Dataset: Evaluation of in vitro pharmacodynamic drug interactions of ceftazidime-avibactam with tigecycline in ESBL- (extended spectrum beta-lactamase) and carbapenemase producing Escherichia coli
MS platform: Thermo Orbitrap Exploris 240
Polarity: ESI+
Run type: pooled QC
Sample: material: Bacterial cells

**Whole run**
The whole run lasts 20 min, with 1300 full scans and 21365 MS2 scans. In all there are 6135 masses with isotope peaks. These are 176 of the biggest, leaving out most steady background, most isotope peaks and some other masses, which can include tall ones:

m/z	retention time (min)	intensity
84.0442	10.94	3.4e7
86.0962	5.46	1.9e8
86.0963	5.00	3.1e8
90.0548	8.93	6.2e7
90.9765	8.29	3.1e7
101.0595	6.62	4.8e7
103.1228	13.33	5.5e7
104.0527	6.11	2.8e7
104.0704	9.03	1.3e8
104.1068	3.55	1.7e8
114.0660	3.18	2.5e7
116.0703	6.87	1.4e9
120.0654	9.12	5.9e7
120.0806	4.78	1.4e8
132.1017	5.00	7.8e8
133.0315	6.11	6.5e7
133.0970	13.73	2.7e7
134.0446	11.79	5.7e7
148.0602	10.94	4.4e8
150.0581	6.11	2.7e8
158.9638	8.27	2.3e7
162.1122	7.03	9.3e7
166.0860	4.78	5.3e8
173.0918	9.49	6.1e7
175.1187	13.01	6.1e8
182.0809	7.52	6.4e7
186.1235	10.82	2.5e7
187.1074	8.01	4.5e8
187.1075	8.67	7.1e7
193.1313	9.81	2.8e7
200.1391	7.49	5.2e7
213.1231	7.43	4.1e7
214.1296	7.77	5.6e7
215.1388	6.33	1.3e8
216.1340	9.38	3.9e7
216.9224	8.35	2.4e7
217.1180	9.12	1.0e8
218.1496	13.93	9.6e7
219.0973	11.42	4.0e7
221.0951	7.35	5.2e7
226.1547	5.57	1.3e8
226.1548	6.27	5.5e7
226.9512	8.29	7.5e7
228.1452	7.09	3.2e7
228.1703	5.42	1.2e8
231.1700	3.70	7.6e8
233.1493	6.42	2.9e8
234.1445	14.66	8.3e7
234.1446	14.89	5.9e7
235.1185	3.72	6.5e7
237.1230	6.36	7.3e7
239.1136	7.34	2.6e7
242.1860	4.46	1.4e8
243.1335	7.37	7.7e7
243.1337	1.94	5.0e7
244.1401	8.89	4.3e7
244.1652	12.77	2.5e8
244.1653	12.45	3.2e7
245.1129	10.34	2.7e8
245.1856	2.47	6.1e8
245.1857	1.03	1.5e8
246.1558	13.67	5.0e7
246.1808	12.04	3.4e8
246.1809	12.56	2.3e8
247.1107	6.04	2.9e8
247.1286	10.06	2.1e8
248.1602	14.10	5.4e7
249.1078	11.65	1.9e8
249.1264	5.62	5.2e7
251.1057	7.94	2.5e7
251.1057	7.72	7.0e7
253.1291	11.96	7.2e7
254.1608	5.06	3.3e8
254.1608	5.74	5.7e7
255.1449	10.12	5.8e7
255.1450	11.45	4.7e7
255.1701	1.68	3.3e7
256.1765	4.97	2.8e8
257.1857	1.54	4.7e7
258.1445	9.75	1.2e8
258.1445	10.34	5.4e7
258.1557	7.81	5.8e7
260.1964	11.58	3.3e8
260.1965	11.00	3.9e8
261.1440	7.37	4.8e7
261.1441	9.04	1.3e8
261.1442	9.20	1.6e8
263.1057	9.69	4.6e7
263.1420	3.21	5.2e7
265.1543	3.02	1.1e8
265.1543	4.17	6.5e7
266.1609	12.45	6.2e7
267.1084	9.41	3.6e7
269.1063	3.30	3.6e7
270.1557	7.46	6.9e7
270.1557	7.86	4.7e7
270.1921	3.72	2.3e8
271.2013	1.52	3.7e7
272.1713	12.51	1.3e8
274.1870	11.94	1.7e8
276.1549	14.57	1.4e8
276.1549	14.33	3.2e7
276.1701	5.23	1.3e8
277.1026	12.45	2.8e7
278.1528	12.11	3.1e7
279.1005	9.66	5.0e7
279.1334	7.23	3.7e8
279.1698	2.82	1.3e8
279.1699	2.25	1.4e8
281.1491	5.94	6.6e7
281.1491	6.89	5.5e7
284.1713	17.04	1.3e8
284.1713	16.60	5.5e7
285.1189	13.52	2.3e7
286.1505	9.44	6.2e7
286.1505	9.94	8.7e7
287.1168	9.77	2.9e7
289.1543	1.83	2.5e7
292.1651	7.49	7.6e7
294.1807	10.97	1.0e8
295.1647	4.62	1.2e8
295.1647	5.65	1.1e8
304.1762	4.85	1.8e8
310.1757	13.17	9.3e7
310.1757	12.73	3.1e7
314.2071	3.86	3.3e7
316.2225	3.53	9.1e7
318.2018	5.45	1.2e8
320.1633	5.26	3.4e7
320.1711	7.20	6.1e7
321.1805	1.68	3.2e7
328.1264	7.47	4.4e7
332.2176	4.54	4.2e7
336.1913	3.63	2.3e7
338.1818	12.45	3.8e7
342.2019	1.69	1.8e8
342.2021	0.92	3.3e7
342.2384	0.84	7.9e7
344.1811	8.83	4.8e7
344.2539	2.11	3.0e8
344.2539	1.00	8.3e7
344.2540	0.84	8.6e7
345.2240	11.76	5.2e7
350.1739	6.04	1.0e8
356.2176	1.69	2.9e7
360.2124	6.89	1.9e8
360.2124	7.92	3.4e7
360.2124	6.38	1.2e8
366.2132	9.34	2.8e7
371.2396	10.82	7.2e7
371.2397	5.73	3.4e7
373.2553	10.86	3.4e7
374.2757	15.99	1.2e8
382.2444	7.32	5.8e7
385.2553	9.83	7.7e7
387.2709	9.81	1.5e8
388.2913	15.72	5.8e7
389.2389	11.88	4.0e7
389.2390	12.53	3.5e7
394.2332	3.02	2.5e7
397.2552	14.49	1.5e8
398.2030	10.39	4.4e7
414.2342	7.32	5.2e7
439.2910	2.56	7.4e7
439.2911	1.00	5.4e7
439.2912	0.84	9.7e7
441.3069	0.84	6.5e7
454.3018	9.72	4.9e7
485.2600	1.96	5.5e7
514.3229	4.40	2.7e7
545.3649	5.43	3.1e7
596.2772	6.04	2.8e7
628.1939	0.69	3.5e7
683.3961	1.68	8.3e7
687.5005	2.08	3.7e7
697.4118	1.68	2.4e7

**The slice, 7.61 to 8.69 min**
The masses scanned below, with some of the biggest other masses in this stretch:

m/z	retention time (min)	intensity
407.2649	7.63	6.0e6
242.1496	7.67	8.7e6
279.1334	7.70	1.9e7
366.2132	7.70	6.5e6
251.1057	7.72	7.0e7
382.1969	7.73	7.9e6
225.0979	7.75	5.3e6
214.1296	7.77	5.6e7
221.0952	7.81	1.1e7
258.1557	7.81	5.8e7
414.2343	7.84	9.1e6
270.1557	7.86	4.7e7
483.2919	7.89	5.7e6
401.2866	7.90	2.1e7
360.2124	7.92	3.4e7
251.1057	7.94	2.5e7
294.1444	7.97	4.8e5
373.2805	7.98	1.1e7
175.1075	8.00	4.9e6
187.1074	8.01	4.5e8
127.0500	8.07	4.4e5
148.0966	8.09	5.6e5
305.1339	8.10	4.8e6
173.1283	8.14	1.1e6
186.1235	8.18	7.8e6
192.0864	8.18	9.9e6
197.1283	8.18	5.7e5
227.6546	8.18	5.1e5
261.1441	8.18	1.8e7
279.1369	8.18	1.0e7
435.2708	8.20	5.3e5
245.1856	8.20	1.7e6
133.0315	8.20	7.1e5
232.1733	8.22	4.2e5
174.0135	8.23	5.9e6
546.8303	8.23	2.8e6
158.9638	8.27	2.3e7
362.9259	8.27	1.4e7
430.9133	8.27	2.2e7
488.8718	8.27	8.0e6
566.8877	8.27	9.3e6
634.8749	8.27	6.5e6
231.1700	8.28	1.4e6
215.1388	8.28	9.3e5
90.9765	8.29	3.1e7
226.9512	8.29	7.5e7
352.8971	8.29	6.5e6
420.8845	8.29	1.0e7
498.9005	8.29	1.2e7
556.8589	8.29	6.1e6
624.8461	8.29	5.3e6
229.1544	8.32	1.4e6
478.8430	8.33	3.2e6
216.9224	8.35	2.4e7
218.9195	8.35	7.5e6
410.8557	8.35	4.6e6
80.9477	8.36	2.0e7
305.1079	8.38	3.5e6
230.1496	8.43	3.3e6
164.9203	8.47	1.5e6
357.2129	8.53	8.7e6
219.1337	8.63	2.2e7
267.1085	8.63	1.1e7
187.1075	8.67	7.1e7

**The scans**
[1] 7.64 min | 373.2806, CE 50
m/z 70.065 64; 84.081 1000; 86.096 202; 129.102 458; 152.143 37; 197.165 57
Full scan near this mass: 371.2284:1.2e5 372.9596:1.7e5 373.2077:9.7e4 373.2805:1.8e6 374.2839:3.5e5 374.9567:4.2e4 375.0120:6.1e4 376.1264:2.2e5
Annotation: Tentatively Leu-Lys-Leu, CC(C)CC(N)C(=O)NC(CCCCN)C(=O)NC(CC(C)C)C(=O)O or a related isomer (C18H36N4O4, [M+H]+). Confidence 0.53. Likely class: Polypeptides.
Peak assignments:
  197.165: C11H21N2O+
  129.102: C6H13N2O+
  86.096: C5H12N+
  84.081: C5H10N+
  70.065: C4H8N+

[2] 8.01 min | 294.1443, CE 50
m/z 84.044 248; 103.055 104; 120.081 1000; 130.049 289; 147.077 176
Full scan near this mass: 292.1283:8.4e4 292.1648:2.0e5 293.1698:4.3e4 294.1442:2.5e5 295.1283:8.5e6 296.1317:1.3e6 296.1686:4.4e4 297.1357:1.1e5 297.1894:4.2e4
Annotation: Likely formula C14H19N3O4 ([M+H]+, ion C14H20N3O4+). Confidence 0.99. Likely class: Carboxylic acids and derivatives.
Peak assignments:
  147.077: C5H11N2O3+
  130.049: C5H8NO3+
  120.081: C8H10N+
  103.055: C8H7+
  84.044: C4H6NO+
Chance of each structure for C14H19N3O4 [M+H]+:
  Phe-Gln, NC(=O)CCC(NC(=O)C(N)Cc1ccccc1)C(=O)O (35%)
  something else (65%)

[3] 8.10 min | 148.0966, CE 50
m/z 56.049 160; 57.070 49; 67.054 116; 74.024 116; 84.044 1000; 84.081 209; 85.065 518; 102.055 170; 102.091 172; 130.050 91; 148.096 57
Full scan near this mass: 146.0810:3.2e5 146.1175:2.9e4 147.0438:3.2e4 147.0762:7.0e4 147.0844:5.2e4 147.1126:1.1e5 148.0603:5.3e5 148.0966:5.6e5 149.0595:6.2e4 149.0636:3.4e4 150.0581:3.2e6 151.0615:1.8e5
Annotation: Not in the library, but it fragments like 3-hydroxypropionyl lysine (NCCCCC(NC(=O)CCO)C(=O)O) offset by -71.0371 = -C3H5NO. That gives C6H13NO3 ([M+H]+). The formula is firmer than the structure.
Peak assignments:
  148.096: C6H14NO3+ precursor
  102.091: C5H12NO+ (CH2O2 lost)
  102.055: C4H8NO2+ (C2H6O lost)
  85.065: C5H9O+ (CH5NO2 lost)
  84.081: C5H10N+ (CH2O2 + H2O lost)
  84.044: C4H6NO+
  56.049: C3H6N+ (C3H8O3 lost)

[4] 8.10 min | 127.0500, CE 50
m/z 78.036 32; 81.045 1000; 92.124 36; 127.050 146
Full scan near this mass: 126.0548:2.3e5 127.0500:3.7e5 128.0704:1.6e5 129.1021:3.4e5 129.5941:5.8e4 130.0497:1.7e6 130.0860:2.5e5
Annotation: Likely formula C5H6N2O2 ([M+H]+, ion C5H7N2O2+). Confidence 0.92.
Peak assignments:
  127.050: C5H7N2O2+ precursor
  81.045: C4H5N2+ (CH2O2 lost)
Chance of each structure for C5H6N2O2 [M+H]+:
  4-imidazoleacetic acid, O=C(O)Cc1cnc[nH]1 (37%)
  1-Imidazoleacetic acid, O=C(O)Cn1ccnc1 (13%)
  something else (50%)

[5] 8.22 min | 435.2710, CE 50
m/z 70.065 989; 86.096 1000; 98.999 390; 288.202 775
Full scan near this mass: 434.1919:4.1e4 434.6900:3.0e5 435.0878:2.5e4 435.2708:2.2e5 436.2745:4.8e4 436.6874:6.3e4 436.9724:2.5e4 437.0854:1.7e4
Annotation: Tentative composition C21H35N6O4+. Confidence 0.52.
Peak assignments:
  288.202: C12H26N5O3+
  86.096: C5H12N+
  70.065: C4H8N+

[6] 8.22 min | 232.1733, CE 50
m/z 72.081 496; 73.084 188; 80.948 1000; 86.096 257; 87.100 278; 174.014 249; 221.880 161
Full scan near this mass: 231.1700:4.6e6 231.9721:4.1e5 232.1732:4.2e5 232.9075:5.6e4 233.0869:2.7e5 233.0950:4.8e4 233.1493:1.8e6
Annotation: Ion formula C11H23N2O3+; adduct and structure open. The selected precursor is its M+1 isotope peak. The spectrum may be mixed.

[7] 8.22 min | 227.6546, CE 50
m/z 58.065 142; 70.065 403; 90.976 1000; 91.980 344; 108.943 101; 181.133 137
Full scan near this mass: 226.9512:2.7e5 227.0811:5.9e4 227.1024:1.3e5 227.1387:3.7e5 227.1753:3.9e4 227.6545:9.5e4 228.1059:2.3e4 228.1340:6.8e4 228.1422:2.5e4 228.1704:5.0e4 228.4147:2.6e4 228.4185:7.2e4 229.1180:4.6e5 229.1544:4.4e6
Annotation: No formula scored well. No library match. The spectrum may be mixed.

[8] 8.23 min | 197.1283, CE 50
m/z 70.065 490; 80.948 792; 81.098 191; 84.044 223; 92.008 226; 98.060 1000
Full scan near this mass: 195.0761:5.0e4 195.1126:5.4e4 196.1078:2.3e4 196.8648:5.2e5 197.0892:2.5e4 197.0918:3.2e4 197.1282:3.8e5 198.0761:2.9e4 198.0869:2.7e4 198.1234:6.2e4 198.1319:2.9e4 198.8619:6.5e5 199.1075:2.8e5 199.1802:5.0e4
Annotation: Tentative composition C10H17N2O2+. Confidence 0.86. The spectrum may be mixed.
Peak assignments:
  98.060: C5H8NO+ (C5H9NO lost)
  84.044: C4H6NO+
  70.065: C4H8N+

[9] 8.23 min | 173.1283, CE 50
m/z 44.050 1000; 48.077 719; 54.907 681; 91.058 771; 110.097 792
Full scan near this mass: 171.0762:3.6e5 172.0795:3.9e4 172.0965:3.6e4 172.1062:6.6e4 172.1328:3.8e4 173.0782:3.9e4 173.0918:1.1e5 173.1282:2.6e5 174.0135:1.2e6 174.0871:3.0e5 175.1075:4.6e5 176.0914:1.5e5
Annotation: Tentative composition C8H17N2O2+. Some main peaks are unassigned, so the spectrum may be mixed.

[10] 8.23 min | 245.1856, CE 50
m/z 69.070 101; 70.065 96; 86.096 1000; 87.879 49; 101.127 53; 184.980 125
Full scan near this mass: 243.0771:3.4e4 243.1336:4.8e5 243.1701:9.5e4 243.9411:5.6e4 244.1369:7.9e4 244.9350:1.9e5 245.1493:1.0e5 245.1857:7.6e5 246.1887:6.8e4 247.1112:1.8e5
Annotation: Tentatively H-Leu-Ile-OH, CCC(C)C(NC(=O)C(N)CC(C)C)C(=O)O or a related isomer (C12H24N2O3, [M+H]+). Confidence 0.57. Likely class: Carboxylic acids and derivatives.
Peak assignments:
  86.096: C5H12N+
  70.065: C4H8N+
  69.070: C5H9+

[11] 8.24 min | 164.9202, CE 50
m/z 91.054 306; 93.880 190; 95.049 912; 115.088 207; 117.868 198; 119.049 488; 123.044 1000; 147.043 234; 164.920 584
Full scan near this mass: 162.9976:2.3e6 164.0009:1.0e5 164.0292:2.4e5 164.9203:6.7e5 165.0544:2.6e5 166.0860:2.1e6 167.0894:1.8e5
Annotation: No formula scored well. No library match.

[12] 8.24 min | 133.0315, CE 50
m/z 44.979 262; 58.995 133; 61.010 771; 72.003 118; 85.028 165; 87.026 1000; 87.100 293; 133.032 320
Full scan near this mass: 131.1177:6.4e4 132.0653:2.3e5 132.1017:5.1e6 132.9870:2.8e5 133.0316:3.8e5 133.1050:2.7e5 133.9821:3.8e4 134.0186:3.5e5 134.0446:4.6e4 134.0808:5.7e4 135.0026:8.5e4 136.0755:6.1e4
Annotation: Likely formula C5H8O2S ([M+H]+, ion C5H9O2S+). Confidence 0.72. The spectrum may be mixed.
Peak assignments:
  133.032: C5H9O2S+ precursor
  87.026: C4H7S+ (CH2O2 lost)
  85.028: C4H5O2+ (CH4S lost)
  61.010: C2H5S+ (C3H4O2 lost)
  58.995: C2H3S+ (C3H6O2 lost)
  44.979: CHS+ (C4H8O2 lost)
Chance of each structure for C5H8O2S [M+H]+:
  3-methylsulfanyloxolan-2-one, CSC1CCOC1=O (19%)
  something else (81%)

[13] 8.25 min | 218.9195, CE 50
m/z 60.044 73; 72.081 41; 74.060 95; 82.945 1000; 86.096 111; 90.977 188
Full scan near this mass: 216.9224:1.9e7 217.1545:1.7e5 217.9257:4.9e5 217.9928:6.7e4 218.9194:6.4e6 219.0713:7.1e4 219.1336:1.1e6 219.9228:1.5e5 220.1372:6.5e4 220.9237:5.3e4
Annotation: No formula scored well. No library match.

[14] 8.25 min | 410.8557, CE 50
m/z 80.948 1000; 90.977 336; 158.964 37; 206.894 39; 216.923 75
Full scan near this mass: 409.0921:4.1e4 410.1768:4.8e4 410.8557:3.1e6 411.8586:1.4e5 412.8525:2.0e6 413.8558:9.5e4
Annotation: Reads as inorganic or metal-containing ion. Confidence 0.80.

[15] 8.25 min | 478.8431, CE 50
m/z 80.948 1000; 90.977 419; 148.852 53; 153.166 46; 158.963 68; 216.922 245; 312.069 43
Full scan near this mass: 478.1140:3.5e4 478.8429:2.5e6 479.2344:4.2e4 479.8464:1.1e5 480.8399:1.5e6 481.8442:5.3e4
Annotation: Reads as inorganic or metal-containing ion. Confidence 0.80.

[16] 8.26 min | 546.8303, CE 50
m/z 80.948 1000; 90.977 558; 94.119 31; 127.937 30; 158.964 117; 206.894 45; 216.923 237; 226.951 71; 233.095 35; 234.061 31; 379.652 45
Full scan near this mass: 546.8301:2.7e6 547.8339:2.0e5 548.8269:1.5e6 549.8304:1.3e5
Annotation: Reads as inorganic or metal-containing ion. Confidence 0.80.

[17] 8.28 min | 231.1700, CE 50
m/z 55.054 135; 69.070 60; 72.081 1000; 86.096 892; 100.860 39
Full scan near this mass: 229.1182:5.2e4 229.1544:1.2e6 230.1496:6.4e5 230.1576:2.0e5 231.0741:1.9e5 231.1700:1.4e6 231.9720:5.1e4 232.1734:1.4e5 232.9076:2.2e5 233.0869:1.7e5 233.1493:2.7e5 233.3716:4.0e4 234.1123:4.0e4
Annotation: Tentatively ValylIsoleucine, CCC(C)C(NC(=O)C(N)C(C)C)C(=O)O or a related isomer (C11H22N2O3, [M+H]+). Confidence 0.55. Likely class: Carboxylic acids and derivatives.
Peak assignments:
  86.096: C5H12N+
  72.081: C4H10N+
  69.070: C5H9+
  55.054: C4H7+

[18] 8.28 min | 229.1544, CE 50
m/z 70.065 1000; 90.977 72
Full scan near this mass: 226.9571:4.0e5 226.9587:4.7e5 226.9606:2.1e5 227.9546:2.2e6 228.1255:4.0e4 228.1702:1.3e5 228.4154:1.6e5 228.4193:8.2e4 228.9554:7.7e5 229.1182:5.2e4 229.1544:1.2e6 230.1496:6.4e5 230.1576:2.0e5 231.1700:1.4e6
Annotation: Tentatively Pro-ile, CCC(C)C(NC(=O)C1CCCN1)C(=O)O or a related isomer (C11H20N2O3, [M+H]+). Confidence 0.57. Likely class: Carboxylic acids and derivatives.
Peak assignments:
  70.065: C4H8N+
Chance of each structure for C11H20N2O3 [M+H]+:
  Pro-ile, CCC(C)C(NC(=O)C1CCCN1)C(=O)O (36%)
  something else (64%)

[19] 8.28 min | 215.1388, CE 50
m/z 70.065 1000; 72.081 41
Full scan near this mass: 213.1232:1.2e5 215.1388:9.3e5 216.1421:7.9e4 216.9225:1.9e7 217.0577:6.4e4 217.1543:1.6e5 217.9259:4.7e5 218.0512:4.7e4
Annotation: [M+H]+ of C10H18N2O3; probably H-Pro-Val-OH, CC(C)C(NC(=O)C1CCCN1)C(=O)O or a near isomer. Confidence 0.78. Likely class: Carboxylic acids and derivatives.
Peak assignments:
  72.081: C4H10N+
  70.065: C4H8N+

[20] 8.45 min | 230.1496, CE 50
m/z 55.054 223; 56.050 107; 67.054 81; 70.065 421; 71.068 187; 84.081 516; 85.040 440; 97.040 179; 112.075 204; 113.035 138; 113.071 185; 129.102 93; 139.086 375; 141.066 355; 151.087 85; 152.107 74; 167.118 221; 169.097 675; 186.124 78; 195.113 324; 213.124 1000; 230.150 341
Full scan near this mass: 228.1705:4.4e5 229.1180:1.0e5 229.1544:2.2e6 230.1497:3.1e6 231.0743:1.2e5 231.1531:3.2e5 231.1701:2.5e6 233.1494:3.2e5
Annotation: Likely formula C10H19N3O3 ([M+H]+, ion C10H20N3O3+). Confidence 0.83.
Peak assignments:
  230.150: C10H20N3O3+ precursor
  213.124: C10H17N2O3+ (NH3 lost)
  195.113: C10H15N2O2+ (H2O + NH3 lost)
  186.124: C8H16N3O2+ (C2H4O lost)
  169.097: C8H13N2O2+ (C2H7NO lost)
  167.118: C9H15N2O+ (CH5NO2 lost)
  152.107: C9H14NO+ (CH6N2O2 lost)
  151.087: C8H11N2O+
  141.066: C6H9N2O2+ (C4H11NO lost)
  139.086: C7H11N2O+ (C3H9NO2 lost)
  129.102: C6H13N2O+
  113.071: C5H9N2O+
  113.035: C4H5N2O2+
  112.075: C6H10NO+
  97.040: C4H5N2O+
  85.040: C3H5N2O+
  84.081: C5H10N+
  70.065: C4H8N+
  67.054: C5H7+
  56.050: C3H6N+
  55.054: C4H7+
Chance of each structure for C10H19N3O3 [M+H]+:
  CC(O)C1NC(=O)C(CCCCN)NC1=O (in silico) (13%)
  something else (87%)

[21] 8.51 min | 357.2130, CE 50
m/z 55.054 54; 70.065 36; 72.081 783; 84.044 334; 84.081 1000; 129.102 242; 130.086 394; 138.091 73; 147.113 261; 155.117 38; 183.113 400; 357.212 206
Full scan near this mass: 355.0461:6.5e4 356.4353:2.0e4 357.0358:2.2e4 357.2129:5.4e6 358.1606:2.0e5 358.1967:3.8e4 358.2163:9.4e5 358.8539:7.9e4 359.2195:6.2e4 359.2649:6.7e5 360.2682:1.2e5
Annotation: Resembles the [M+H]+ spectrum of PyroGlu-Pro-Lys (NCCCCC(NC(=O)C1CCCN1C(=O)C1CCC(=O)N1)C(=O)O, m/z 355.1976); the precursor differs by +H2. Ion C16H29N4O5+, neutral C16H28N4O5. Most simply two more hydrogens (a reduced form), position undetermined. The scaffold is a hypothesis.
Peak assignments:
  357.212: C16H29N4O5+ precursor
  183.113: C9H15N2O2+
  147.113: C6H15N2O2+
  130.086: C6H12NO2+
  129.102: C6H13N2O+
  84.081: C5H10N+
  84.044: C4H6NO+
  72.081: C4H10N+
  70.065: C4H8N+

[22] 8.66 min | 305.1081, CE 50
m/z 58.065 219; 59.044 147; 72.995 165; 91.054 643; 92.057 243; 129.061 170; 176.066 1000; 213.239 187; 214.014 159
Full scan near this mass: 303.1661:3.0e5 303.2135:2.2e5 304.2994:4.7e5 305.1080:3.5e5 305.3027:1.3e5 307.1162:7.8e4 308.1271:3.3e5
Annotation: Losses from the precursor: C5H7NO3 to 176.066. By mass alone: 91.054 C7H7+, 58.065 C3H8N+. Commonly read as 91.054 (benzyl or tropylium), though other structures fit. No formula scored well. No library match.

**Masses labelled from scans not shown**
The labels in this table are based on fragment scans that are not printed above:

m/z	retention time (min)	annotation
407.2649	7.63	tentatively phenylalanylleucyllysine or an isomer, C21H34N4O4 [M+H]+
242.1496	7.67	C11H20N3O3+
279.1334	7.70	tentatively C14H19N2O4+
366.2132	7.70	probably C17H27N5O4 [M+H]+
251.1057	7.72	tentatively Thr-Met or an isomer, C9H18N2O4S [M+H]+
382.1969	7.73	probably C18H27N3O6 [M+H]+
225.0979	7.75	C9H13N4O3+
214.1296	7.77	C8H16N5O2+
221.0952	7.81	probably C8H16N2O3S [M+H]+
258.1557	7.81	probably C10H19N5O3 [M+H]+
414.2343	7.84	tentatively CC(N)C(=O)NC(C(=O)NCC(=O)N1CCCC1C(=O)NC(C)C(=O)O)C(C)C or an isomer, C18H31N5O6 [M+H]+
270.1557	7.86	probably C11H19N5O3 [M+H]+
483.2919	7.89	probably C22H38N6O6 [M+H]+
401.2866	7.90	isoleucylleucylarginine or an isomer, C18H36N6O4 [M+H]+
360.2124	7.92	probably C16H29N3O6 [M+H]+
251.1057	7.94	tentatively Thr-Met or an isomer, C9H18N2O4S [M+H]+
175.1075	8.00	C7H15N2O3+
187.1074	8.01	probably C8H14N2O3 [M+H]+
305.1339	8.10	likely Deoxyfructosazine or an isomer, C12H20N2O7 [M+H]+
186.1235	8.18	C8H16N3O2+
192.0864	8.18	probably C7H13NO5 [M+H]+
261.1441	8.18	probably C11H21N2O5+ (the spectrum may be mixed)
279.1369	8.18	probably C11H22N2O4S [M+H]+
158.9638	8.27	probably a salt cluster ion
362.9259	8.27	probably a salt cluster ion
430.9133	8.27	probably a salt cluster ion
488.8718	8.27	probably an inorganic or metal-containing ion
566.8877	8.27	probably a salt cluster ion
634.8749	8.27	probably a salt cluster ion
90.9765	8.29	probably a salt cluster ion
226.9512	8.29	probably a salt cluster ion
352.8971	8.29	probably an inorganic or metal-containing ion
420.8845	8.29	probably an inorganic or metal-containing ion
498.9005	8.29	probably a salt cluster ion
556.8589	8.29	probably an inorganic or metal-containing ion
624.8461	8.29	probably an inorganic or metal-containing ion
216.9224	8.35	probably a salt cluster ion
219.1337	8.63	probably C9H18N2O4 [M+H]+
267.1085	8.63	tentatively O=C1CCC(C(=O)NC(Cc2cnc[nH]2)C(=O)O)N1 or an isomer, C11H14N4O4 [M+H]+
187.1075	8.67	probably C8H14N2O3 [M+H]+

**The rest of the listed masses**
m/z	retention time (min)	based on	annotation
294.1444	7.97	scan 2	probably C14H19N3O4 [M+H]+
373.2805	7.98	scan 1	tentatively Leu-Lys-Leu or an isomer, C18H36N4O4 [M+H]+
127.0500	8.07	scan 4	probably C5H6N2O2 [M+H]+
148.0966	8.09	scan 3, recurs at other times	probably C6H13NO3 [M+H]+ (perhaps background, or a peak's tail)
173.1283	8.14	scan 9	tentatively C8H17N2O2+ (the spectrum may be mixed)
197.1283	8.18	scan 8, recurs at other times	tentatively C10H17N2O2+ (the spectrum may be mixed) (perhaps background, or a peak's tail)
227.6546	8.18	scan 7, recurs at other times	unknown (perhaps background, or a peak's tail)
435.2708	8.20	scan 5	tentatively C21H35N6O4+
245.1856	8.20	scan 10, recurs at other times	tentatively H-Leu-Ile-OH or an isomer, C12H24N2O3 [M+H]+ (perhaps background, or a peak's tail)
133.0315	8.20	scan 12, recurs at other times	probably C5H8O2S [M+H]+ (the spectrum may be mixed) (perhaps background, or a peak's tail)
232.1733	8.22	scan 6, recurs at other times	perhaps an isotope peak of C11H23N2O3+ (perhaps background, or a peak's tail)
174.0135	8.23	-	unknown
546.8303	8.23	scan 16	probably an inorganic or metal-containing ion
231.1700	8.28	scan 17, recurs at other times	tentatively ValylIsoleucine or an isomer, C11H22N2O3 [M+H]+ (perhaps background, or a peak's tail)
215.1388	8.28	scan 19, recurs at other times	likely H-Pro-Val-OH or an isomer, C10H18N2O3 [M+H]+ (perhaps background, or a peak's tail)
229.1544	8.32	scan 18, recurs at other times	tentatively Pro-ile or an isomer, C11H20N2O3 [M+H]+ (perhaps background, or a peak's tail)
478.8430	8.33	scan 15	probably an inorganic or metal-containing ion
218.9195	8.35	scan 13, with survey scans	probably an isotope peak of 216.9224
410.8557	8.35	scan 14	probably an inorganic or metal-containing ion
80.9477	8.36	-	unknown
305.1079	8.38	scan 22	unknown
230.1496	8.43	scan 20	probably C10H19N3O3 [M+H]+
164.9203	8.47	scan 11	unknown
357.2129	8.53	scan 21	probably C16H28N4O5 [M+H]+